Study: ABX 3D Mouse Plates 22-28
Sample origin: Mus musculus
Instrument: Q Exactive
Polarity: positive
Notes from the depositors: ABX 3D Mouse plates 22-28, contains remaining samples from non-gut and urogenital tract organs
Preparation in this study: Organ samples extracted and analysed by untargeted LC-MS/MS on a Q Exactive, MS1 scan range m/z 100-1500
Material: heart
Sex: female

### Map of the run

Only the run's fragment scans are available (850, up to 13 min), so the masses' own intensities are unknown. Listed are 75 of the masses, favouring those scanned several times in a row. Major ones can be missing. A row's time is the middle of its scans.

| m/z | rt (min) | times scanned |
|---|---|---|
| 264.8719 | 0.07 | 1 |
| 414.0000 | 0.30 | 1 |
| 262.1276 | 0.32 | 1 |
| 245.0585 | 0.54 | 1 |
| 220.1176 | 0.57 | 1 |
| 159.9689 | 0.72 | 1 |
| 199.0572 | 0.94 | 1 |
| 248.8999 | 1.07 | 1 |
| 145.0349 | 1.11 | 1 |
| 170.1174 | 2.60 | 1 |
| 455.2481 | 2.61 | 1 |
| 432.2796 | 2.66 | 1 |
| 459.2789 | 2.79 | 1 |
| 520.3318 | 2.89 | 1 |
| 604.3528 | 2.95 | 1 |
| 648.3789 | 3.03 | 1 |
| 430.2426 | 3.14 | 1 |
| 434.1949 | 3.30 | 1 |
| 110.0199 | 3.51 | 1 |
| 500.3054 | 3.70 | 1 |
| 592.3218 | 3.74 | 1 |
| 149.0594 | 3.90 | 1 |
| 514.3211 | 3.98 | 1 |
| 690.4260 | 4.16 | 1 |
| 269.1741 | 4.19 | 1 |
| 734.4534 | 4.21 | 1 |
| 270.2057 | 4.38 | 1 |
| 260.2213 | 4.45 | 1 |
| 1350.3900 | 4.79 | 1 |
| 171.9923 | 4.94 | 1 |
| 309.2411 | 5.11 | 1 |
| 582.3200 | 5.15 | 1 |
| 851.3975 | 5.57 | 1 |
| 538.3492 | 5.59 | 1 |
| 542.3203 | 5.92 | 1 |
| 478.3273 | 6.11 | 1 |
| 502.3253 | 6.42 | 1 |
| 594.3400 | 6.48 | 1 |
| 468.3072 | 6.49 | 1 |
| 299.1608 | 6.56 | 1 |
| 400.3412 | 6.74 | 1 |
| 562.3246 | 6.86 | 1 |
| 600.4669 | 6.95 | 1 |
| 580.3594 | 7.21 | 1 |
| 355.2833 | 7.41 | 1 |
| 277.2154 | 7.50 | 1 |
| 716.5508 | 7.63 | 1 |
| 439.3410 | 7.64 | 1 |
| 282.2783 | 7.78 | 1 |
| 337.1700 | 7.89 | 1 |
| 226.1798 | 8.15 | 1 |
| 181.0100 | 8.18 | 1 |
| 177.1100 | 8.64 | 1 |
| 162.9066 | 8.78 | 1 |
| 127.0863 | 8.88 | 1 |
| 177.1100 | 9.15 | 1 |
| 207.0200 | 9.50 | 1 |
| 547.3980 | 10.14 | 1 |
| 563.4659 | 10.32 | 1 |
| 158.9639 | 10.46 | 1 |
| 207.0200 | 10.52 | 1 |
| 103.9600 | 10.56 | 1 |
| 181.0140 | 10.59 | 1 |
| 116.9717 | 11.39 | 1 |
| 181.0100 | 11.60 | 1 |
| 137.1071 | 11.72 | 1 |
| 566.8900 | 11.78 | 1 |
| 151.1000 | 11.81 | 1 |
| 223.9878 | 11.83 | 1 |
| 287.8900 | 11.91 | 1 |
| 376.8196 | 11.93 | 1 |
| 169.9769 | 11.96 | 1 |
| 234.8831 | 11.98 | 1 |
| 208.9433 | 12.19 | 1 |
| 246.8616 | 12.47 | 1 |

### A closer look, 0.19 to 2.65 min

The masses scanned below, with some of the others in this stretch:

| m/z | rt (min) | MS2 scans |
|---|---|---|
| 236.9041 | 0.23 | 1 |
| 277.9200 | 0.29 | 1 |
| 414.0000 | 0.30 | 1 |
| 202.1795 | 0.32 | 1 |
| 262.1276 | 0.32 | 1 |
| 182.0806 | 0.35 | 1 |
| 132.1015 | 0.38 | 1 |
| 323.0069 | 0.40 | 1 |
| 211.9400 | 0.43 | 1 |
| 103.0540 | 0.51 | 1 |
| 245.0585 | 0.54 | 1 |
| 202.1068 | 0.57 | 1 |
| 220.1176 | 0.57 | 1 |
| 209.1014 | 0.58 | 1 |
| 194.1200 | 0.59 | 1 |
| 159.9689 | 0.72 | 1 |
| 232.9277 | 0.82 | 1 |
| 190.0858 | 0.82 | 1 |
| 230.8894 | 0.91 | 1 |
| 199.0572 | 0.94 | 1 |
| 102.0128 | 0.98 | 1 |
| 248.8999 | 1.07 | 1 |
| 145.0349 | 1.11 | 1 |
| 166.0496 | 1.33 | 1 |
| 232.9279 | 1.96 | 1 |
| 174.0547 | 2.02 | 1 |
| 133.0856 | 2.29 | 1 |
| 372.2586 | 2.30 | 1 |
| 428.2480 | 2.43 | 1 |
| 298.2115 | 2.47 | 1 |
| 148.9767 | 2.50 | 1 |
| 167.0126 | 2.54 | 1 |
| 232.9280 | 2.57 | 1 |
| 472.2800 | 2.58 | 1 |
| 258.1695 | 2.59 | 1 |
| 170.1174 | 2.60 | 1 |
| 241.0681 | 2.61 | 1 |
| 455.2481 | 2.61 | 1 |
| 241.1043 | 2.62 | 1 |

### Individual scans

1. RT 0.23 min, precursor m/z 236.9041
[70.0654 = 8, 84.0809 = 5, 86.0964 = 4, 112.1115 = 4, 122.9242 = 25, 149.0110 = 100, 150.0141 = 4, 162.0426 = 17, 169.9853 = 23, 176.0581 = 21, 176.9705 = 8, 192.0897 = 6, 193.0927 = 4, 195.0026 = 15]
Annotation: No confident formula. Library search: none.

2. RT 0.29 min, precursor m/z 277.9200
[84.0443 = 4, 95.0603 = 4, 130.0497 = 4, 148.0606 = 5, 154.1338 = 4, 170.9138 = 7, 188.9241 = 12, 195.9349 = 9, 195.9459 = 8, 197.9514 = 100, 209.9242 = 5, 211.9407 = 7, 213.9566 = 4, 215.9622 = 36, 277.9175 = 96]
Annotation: Likely inorganic or metal-containing ion. (p = 0.80)

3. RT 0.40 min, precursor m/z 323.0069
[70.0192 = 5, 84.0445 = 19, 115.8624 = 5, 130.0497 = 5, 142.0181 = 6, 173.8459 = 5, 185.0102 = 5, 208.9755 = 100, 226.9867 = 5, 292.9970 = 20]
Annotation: Losses from the precursor: CH2O to 292.9970. Small ions: 84.0445 C4H6NO+. Often a marker: 84.0445 (glutamate or glutamine fragment); isomers are possible. Ranked ion formulas (unconfirmed): C7H13N2NaO7PS+, score 0.24. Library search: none.

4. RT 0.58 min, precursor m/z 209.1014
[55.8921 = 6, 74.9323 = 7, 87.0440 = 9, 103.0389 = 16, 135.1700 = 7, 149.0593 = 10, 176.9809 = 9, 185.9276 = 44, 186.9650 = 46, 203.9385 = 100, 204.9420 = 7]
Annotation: Ion formula probably C8H17O6+. The call may need more than this one scan. Much of the strong signal is not assigned to this ion.

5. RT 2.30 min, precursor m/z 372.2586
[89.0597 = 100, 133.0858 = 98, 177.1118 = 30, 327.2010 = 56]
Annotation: C16H38NO8+; most likely C16H34O8 as [M+NH4]+. No structure assigned. (p = 0.95). Likely class: Organooxygen compounds.
Assigned peaks: 89.0597 C4H9O2+; 133.0858 C6H13O3+; 177.1118 C8H17O4+; 327.2010 C14H31O8+ (C2H7N lost)
Candidates for C16H34O8 [M+NH4]+, with the chance of each: CCOCCOCCOCCOCCOCCOCCOCCO 0.20; none of these 0.80

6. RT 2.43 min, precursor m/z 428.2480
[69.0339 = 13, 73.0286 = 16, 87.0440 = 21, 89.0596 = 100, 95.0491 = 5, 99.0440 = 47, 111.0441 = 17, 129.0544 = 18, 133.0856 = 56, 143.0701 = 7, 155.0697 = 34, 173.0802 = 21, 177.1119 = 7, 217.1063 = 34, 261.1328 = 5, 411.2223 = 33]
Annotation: C18H38NO10+; most likely C18H34O10 as [M+NH4]+. No structure assigned. (p = 0.95).
Assigned peaks: 69.0339 C4H5O+; 73.0286 C3H5O2+; 87.0440 C4H7O2+; 89.0596 C4H9O2+; 95.0491 C6H7O+; 99.0440 C5H7O2+; 111.0441 C6H7O2+; 129.0544 C6H9O3+; 133.0856 C6H13O3+; 143.0701 C7H11O3+; 155.0697 C8H11O3+; 173.0802 C8H13O4+; 177.1119 C8H17O4+; 217.1063 C10H17O5+; 411.2223 C18H35O10+ (NH3 lost)

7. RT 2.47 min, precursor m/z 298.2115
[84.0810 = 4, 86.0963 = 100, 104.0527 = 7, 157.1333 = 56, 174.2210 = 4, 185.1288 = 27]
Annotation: C15H28N3O3+; most likely C15H27N3O3 as [M+H]+. No structure assigned. (p = 0.74).
Assigned peaks: 84.0810 C5H10N+; 86.0963 C5H12N+; 157.1333 C8H17N2O+; 185.1288 C9H17N2O2+

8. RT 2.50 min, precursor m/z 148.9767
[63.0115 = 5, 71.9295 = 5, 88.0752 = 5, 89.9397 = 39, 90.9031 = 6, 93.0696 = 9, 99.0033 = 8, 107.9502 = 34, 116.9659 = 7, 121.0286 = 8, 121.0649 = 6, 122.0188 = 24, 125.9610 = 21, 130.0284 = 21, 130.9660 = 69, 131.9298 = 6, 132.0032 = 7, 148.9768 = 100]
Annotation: Likely inorganic or metal-containing ion. (p = 0.80)

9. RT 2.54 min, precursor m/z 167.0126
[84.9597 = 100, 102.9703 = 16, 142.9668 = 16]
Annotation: Reads as calcium adduct ion (CaC5H7N2O2+). (p = 0.86)

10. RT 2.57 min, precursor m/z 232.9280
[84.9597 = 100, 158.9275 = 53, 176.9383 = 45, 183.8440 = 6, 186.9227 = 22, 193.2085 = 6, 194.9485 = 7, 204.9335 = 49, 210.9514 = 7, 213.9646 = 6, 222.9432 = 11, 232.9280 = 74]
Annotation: Likely inorganic or metal-containing ion. (p = 0.80)

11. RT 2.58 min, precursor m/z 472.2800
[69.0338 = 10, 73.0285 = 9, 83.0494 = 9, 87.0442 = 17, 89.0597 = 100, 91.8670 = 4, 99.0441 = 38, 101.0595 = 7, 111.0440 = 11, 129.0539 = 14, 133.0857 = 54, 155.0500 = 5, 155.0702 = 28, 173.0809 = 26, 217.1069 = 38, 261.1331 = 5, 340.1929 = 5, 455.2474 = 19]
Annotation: Small ions: 155.0702 C8H11O3+, 133.0857 C6H13O3+, 111.0440 C6H7O2+, 101.0595 C5H9O2+, 99.0441 C5H7O2+, 89.0597 C4H9O2+, 87.0442 C4H7O2+, 83.0494 C5H7O+, 73.0285 C3H5O2+, 69.0338 C4H5O+. Often a marker: 133.0857 (polyethylene glycol unit), 89.0597 (polyethylene glycol unit); isomers are possible. Ranked ion formulas (unconfirmed): C24H43NO6P+, score 0.38. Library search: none.

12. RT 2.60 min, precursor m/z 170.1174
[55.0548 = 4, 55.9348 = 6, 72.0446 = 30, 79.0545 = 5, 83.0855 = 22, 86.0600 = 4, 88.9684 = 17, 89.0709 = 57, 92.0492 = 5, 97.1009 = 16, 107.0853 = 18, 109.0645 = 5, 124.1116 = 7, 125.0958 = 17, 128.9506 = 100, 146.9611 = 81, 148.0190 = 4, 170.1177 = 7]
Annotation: Composition C9H16NO2+; not identified further. Much of the strong signal is not assigned to this ion.

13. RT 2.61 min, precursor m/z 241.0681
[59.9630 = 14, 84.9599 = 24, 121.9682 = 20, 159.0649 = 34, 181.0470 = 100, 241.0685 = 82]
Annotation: [M+Na]+ of C9H14O6; best candidate, uncertain: triacetin, CC(=O)OCC(COC(C)=O)OC(C)=O. A better scan would help confirm this. (p = 0.57).
Assigned peaks: 159.0649 C7H11O4+ (C2H3NaO2 lost); 181.0470 C7H10NaO4+ (C2H4O2 lost); 241.0685 precursor
Candidates for C9H14O6 [M+Na]+, with the chance of each: triacetin, CC(=O)OCC(COC(C)=O)OC(C)=O 0.57; none of these 0.43

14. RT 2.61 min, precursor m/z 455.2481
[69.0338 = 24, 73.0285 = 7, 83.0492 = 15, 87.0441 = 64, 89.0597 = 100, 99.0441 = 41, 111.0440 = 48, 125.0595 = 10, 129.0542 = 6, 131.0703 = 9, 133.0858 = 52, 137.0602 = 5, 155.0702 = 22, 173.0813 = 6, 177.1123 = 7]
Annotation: Composition C20H39O11+; not identified further. (p = 0.94).
Assigned peaks: 69.0338 C4H5O+; 73.0285 C3H5O2+; 83.0492 C5H7O+; 87.0441 C4H7O2+; 89.0597 C4H9O2+; 99.0441 C5H7O2+; 111.0440 C6H7O2+; 125.0595 C7H9O2+; 129.0542 C6H9O3+; 131.0703 C6H11O3+; 133.0858 C6H13O3+; 137.0602 C8H9O2+; 155.0702 C8H11O3+; 173.0813 C8H13O4+; 177.1123 C8H17O4+

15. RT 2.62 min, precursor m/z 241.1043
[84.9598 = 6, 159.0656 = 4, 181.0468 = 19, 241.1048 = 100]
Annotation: Ion formula probably C10H18NaO5+. A better scan would help confirm this. (p = 0.79).
Assigned peaks: 159.0656 C7H11O4+ (C3H7NaO lost); 181.0468 C7H10NaO4+ (C3H8O lost); 241.1048 precursor

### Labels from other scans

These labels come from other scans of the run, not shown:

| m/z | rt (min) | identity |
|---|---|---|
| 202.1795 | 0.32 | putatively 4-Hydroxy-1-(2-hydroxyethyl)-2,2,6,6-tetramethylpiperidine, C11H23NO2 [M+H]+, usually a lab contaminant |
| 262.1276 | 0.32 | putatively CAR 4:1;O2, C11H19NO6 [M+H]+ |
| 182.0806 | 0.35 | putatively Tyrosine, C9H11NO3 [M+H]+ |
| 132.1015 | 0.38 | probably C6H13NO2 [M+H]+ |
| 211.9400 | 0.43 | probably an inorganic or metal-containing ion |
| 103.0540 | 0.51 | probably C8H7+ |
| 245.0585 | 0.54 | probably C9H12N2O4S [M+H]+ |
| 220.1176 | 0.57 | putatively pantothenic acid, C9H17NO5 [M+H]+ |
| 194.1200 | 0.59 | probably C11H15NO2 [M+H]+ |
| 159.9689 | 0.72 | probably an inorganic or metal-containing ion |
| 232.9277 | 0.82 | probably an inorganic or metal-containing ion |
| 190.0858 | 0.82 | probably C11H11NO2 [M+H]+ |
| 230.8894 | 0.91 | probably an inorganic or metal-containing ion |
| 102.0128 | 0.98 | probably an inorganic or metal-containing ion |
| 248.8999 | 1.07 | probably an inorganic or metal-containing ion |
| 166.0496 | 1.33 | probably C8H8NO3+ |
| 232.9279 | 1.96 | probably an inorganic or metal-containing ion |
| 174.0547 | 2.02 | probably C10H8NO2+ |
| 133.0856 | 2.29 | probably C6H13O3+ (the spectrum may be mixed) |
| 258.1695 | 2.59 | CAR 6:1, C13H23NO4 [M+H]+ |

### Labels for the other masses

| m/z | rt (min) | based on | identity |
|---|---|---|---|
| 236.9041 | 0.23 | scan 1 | unassigned |
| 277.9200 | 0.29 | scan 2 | probably an inorganic or metal-containing ion |
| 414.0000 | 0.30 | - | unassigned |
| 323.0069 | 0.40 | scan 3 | unassigned |
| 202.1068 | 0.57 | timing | probably [M+H-H2O]+ of the molecule that gives 220.1176 (putatively pantothenic acid) |
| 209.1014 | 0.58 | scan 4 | tentatively C8H17O6+ (the spectrum may be mixed) |
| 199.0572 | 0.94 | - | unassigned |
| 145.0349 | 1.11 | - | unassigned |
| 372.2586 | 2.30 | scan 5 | probably C16H34O8 [M+NH4]+ |
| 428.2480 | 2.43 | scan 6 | probably C18H34O10 [M+NH4]+ |
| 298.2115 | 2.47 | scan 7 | probably C15H27N3O3 [M+H]+ |
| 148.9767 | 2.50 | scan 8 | probably an inorganic or metal-containing ion |
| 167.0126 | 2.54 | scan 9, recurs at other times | probably a calcium adduct ion (perhaps background, or a peak's tail) |
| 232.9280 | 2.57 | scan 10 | probably an inorganic or metal-containing ion |
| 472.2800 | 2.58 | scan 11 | unassigned |
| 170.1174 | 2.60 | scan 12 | probably C9H16NO2+ (the spectrum may be mixed) |
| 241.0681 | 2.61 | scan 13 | tentatively triacetin, C9H14O6 [M+Na]+ |
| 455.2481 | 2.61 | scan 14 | C20H39O11+ |
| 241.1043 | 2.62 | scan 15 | tentatively C10H18NaO5+ |

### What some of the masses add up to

- At 0.57 min, 2 masses probably come from one molecule, putatively pantothenic acid (C9H17NO5): 220.1176 [M+H]+ and 202.1068 [M+H-H2O]+.